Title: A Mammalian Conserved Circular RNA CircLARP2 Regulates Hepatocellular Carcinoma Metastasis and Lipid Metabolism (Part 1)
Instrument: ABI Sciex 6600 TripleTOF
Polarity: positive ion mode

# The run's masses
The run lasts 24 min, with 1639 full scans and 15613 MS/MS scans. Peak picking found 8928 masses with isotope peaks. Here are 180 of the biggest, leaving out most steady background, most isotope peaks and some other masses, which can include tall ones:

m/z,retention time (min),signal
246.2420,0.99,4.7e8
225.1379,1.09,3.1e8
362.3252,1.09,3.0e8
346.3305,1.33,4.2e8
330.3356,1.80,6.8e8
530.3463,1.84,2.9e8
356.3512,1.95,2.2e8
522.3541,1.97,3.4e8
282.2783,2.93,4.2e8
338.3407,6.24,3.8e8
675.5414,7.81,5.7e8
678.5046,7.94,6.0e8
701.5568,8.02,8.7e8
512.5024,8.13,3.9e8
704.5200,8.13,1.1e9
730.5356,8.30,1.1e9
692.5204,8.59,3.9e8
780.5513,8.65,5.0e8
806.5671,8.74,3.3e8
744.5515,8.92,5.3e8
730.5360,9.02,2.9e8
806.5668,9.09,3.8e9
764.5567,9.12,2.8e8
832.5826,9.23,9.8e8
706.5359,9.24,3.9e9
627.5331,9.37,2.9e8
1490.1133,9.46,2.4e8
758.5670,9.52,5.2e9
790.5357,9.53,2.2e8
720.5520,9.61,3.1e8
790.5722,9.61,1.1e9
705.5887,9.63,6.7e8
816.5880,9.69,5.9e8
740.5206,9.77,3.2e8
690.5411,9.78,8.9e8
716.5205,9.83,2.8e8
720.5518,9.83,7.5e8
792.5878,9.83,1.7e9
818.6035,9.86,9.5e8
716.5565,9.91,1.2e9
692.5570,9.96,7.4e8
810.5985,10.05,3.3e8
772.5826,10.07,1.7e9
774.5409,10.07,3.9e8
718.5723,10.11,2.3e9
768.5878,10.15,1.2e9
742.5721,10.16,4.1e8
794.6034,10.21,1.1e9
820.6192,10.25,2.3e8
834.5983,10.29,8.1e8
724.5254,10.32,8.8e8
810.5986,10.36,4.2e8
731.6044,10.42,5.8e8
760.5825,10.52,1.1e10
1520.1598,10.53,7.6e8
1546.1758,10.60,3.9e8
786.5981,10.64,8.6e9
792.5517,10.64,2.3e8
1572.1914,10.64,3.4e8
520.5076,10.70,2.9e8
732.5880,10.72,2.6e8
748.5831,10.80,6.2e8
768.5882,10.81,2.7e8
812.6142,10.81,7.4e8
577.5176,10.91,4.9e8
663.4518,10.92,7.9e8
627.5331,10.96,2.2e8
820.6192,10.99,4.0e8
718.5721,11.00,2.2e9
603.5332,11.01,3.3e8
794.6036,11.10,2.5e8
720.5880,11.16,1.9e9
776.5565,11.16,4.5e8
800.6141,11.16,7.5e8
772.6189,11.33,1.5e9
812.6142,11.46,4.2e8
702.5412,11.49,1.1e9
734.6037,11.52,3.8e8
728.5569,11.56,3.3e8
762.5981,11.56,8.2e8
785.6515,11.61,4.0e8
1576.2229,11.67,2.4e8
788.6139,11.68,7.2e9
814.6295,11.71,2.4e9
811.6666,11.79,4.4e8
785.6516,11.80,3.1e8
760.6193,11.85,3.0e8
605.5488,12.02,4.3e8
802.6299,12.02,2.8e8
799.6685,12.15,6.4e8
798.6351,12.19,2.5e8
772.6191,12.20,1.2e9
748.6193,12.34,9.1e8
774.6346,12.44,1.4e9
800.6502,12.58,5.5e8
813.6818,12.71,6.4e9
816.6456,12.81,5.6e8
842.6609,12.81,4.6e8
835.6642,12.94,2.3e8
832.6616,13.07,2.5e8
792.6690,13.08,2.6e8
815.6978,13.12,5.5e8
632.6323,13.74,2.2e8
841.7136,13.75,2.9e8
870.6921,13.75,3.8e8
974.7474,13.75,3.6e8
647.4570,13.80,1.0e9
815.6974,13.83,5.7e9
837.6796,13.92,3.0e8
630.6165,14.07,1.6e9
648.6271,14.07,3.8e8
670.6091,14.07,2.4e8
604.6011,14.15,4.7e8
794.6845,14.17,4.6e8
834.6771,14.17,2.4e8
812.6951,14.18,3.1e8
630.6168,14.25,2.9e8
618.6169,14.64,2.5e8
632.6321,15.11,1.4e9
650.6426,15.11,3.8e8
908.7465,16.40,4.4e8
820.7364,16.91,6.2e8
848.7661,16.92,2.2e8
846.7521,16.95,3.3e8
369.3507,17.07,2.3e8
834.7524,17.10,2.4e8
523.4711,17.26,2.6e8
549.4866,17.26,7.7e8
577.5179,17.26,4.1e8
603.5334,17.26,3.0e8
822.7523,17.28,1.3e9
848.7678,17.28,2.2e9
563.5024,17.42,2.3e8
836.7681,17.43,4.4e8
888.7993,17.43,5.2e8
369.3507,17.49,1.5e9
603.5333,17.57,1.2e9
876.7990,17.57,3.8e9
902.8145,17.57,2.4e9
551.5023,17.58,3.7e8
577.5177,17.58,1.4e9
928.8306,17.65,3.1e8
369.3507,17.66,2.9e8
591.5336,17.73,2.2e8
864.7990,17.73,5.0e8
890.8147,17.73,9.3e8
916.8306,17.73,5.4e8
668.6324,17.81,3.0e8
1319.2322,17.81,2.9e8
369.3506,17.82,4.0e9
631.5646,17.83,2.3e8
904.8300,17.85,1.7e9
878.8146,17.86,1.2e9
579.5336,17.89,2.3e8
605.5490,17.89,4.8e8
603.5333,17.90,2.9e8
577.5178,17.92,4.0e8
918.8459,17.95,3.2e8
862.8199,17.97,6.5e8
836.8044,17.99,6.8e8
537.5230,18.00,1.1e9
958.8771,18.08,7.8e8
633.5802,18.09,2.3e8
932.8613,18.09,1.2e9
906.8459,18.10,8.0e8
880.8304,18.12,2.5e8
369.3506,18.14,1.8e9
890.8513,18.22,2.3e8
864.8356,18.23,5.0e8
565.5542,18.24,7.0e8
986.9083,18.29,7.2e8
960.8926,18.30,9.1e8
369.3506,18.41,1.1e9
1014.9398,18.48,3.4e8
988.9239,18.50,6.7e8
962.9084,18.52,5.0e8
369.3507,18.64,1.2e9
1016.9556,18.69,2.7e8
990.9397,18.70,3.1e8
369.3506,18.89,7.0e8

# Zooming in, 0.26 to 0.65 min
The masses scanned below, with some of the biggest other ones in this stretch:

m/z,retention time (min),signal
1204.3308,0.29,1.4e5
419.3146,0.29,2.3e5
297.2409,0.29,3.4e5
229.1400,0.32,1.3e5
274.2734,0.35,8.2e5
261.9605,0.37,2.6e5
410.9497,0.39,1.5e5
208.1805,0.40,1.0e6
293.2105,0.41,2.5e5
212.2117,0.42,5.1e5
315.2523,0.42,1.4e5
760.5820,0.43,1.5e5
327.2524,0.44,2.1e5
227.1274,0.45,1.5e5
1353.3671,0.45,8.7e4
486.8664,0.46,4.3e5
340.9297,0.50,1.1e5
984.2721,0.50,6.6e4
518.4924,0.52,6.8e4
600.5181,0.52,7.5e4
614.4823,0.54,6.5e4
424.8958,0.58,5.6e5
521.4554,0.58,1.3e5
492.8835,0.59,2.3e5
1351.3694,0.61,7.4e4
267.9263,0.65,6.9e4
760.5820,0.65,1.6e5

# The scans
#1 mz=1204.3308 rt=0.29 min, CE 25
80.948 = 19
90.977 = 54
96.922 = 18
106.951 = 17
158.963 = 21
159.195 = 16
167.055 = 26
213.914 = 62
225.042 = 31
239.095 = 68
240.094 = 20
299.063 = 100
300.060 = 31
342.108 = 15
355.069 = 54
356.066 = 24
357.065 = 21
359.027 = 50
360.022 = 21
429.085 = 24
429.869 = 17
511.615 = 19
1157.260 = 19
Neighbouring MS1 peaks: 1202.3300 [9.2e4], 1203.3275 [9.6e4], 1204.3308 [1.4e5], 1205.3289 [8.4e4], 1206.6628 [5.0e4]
Reads as siloxane background ion.

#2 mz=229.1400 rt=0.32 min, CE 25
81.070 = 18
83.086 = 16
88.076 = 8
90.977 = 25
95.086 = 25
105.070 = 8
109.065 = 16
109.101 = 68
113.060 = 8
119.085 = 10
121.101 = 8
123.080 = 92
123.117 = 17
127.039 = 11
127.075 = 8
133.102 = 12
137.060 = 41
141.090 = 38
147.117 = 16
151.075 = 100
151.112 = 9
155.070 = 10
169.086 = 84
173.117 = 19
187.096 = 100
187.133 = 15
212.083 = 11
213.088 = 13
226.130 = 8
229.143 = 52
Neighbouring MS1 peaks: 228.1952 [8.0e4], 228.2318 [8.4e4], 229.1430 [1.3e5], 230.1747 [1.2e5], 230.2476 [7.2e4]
Fragments with one fitting formula: 173.117 C9H17O3+. Formula: undetermined. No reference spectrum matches.

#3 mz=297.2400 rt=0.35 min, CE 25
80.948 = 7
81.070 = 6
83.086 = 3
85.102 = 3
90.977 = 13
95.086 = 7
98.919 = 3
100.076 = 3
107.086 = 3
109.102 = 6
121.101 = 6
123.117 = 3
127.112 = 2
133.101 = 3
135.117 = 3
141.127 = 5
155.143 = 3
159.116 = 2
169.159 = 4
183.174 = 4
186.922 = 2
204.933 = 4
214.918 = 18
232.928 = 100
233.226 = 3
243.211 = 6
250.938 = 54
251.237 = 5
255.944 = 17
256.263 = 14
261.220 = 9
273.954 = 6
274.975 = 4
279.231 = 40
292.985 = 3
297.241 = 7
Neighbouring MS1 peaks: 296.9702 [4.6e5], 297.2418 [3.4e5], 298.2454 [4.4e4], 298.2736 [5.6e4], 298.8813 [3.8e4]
Losses from the precursor: H2O to 279.231. Fragments with one fitting formula: 95.086 C7H11+, 81.070 C6H9+. Formula: undetermined. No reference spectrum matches. The spectrum may be mixed.

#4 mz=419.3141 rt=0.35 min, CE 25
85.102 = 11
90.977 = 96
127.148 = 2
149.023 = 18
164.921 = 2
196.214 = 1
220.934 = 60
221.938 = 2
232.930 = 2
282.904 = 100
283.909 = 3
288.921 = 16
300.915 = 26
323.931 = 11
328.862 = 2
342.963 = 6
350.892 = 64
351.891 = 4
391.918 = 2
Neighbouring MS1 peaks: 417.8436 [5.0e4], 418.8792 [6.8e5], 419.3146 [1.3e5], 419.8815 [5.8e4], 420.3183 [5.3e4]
Ion formula C26H43O4+; adduct and structure open. Much of the strong signal is not assigned to this ion. The spectrum may be mixed.

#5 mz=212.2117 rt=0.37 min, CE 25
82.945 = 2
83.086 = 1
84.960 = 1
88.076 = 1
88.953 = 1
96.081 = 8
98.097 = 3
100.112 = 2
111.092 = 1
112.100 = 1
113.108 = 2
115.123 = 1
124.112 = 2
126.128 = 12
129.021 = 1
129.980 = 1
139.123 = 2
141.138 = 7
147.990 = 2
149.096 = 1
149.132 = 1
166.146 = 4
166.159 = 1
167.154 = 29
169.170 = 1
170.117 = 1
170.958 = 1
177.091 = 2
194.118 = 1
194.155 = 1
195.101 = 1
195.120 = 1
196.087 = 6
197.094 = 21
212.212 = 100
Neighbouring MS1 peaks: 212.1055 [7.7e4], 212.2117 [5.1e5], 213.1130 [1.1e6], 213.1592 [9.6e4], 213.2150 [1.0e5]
Tentative composition C12H26N3+. The call may need more than this one scan.
Peak assignments:
  96.081 C6H10N+ (C6H16N2 lost)
  98.097 C6H12N+ (C6H14N2 lost)
  100.112 C6H14N+ (C6H12N2 lost)
  113.108 C6H13N2+ (C6H13N lost)
  124.112 C8H14N+ (C4H12N2 lost)
  126.128 C8H16N+ (C4H10N2 lost)
  139.123 C8H15N2+ (C4H11N lost)
  141.138 C8H17N2+ (C4H9N lost)
  167.154 C10H19N2+ (C2H7N lost)
  169.170 C10H21N2+ (C2H5N lost)
  212.212 C12H26N3+ (precursor)

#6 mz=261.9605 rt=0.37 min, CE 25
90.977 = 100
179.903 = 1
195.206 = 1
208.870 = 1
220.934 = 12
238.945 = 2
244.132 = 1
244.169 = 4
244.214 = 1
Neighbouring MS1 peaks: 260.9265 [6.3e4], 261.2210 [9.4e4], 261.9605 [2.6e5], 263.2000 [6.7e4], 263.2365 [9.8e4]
Reads as inorganic or metal-containing ion.

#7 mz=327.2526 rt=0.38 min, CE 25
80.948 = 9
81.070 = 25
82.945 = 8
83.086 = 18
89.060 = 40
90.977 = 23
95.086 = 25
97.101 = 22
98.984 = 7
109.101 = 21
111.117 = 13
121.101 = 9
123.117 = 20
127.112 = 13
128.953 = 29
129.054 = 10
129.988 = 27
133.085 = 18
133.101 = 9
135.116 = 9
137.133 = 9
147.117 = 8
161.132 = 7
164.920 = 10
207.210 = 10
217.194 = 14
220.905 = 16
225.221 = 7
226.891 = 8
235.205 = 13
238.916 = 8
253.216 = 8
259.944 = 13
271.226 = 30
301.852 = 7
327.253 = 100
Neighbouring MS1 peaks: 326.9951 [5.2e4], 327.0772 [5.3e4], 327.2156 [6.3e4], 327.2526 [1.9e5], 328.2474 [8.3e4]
Tentatively the lipid MG 16:2 (C19H34O4, [M+H]+). The spectrum may be mixed.
Peak assignments:
  81.070 C6H9+
  83.086 C6H11+
  95.086 C7H11+
  97.101 C7H13+
  109.101 C8H13+
  111.117 C8H15+
  121.101 C9H13+
  123.117 C9H15+
  127.112 C8H15O+
  129.054 C6H9O3+ (C13H26O lost)
  133.101 C10H13+
  135.116 C10H15+ (C9H20O4 lost)
  137.133 C10H17+ (C9H18O4 lost)
  147.117 C11H15+
  161.132 C12H17+
  207.210 C15H27+ (C4H8O4 lost)
  225.221 C15H29O+ (C4H6O3 lost)
  235.205 C16H27O+ (C3H8O3 lost)
  253.216 C16H29O2+ (C3H6O2 lost)
  327.253 C19H35O4+ (precursor)

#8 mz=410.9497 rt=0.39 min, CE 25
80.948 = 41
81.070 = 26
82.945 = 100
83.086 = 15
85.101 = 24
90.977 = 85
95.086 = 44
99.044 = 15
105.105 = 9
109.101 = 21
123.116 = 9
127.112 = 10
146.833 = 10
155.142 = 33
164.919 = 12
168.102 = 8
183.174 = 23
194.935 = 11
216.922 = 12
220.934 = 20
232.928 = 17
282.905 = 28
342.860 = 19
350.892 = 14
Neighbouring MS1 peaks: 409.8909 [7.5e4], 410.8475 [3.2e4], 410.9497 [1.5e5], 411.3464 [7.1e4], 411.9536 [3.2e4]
Fragments with one fitting formula: 127.112 C8H15O+, 109.101 C8H13+, 99.044 C5H7O2+, 95.086 C7H11+, 85.101 C6H13+, 83.086 C6H11+, 81.070 C6H9+. Formula: undetermined. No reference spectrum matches.

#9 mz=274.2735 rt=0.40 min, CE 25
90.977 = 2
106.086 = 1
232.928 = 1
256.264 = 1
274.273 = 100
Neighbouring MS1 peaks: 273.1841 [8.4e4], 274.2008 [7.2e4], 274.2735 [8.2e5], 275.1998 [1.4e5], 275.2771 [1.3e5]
Ion formula C16H36NO2+; adduct and structure open.

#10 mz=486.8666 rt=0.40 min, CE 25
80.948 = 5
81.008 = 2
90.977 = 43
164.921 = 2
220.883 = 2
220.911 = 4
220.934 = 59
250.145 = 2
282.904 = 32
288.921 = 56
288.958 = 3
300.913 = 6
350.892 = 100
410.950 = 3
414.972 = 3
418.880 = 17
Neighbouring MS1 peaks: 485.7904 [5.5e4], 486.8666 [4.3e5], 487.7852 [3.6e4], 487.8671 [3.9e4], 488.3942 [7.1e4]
Reads as inorganic or metal-containing ion.

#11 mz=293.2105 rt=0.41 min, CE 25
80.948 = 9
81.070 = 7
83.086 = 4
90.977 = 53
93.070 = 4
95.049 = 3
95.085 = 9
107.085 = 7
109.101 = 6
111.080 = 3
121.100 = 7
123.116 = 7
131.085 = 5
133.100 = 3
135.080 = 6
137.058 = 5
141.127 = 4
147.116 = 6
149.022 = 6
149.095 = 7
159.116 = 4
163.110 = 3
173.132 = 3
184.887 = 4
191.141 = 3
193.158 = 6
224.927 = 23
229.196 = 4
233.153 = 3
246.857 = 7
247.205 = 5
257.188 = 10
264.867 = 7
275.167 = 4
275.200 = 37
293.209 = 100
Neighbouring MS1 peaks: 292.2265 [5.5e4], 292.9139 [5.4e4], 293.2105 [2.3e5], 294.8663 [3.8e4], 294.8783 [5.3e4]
Fragments with one fitting formula: 135.080 C9H11O+, 111.080 C7H11O+, 109.101 C8H13+, 107.085 C8H11+, 95.085 C7H11+, 95.049 C6H7O+, 93.070 C7H9+, 83.086 C6H11+, 81.070 C6H9+. Formula: undetermined. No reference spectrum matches.

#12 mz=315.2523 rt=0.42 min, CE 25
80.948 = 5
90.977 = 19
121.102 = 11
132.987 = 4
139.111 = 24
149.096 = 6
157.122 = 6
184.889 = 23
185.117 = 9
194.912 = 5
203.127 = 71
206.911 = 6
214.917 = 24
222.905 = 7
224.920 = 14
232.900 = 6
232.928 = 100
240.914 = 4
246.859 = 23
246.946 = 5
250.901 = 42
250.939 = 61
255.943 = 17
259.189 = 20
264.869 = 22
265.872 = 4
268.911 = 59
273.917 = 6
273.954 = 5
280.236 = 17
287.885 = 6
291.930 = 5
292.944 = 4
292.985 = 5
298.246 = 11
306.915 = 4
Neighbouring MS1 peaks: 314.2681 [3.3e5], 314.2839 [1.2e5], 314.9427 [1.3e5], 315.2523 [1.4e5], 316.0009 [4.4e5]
Ion formula C18H35O4+; adduct and structure open. Much of the strong signal is not assigned to this ion. The spectrum may be mixed.

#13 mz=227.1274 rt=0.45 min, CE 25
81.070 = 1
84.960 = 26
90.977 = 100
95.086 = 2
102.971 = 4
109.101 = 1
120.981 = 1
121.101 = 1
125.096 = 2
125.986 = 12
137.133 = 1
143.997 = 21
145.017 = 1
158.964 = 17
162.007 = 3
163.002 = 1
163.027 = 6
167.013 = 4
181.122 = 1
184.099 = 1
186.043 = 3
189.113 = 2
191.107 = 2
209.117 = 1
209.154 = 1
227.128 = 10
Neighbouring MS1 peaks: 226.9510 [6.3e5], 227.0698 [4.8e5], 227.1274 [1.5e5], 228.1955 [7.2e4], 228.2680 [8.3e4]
Tentative composition C12H19O4+. The call may need more than this one scan. Much of the strong signal is not assigned to this ion. The spectrum may be mixed.

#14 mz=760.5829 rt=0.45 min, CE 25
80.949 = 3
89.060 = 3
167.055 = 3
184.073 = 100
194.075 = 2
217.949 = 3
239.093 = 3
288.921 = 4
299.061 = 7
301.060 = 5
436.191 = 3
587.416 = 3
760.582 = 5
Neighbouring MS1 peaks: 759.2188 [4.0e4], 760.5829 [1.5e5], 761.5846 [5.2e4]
phosphatidylcholine; PC 34:1; C42H82NO8P; [M+H]+.
Peak assignments:
  184.073 C5H15NO4P+
  760.582 C42H83NO8P+ (precursor)

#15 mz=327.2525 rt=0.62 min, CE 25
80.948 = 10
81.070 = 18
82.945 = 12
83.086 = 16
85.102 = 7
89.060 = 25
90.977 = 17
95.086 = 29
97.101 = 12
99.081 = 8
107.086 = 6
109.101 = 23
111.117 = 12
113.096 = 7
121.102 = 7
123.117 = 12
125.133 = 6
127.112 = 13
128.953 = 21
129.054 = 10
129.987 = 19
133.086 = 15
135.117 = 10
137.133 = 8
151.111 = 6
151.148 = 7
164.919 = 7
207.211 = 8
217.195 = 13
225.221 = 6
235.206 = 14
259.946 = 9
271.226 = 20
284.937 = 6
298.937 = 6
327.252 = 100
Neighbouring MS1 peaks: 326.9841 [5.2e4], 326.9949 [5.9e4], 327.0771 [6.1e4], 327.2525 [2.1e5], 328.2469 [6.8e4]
Ion formula C19H35O4+; adduct and structure open.
Peak assignments:
  81.070 C6H9+
  83.086 C6H11+
  85.102 C6H13+
  95.086 C7H11+
  97.101 C7H13+
  99.081 C6H11O+
  107.086 C8H11+
  109.101 C8H13+
  111.117 C8H15+
  113.096 C7H13O+
  121.102 C9H13+
  123.117 C9H15+
  125.133 C9H17+
  127.112 C8H15O+
  129.054 C6H9O3+ (C13H26O lost)
  135.117 C10H15+ (C9H20O4 lost)
  137.133 C10H17+ (C9H18O4 lost)
  151.111 C10H15O+ (C9H20O3 lost)
  151.148 C11H19+ (C8H16O4 lost)
  207.211 C15H27+ (C4H8O4 lost)
  217.195 C16H25+
  225.221 C15H29O+ (C4H6O3 lost)
  235.206 C16H27O+ (C3H8O3 lost)
  327.252 C19H35O4+ (precursor)

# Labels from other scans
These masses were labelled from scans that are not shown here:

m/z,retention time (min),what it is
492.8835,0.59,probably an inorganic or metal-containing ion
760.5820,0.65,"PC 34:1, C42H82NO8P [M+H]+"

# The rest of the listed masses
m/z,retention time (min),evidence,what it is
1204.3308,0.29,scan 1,probably a siloxane background ion
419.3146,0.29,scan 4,probably C26H43O4+ (the spectrum may be mixed)
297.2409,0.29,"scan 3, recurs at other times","unknown (perhaps background, or a peak's tail)"
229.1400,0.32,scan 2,unknown
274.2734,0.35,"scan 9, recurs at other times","probably C16H36NO2+ (perhaps background, or a peak's tail)"
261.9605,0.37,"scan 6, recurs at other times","probably an inorganic or metal-containing ion (perhaps background, or a peak's tail)"
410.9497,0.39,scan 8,unknown
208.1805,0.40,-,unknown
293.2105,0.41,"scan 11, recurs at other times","unknown (perhaps background, or a peak's tail)"
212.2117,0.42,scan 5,tentatively C12H26N3+
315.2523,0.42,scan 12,probably C18H35O4+ (the spectrum may be mixed)
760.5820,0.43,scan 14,"PC 34:1, C42H82NO8P [M+H]+"
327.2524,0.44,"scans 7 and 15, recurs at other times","tentatively MG 16:2, C19H34O4 [M+H]+ (the spectrum may be mixed) (perhaps background, or a peak's tail)"
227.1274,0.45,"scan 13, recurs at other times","tentatively C12H19O4+ (the spectrum may be mixed) (perhaps background, or a peak's tail)"
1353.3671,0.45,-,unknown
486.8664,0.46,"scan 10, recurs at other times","probably an inorganic or metal-containing ion (perhaps background, or a peak's tail)"
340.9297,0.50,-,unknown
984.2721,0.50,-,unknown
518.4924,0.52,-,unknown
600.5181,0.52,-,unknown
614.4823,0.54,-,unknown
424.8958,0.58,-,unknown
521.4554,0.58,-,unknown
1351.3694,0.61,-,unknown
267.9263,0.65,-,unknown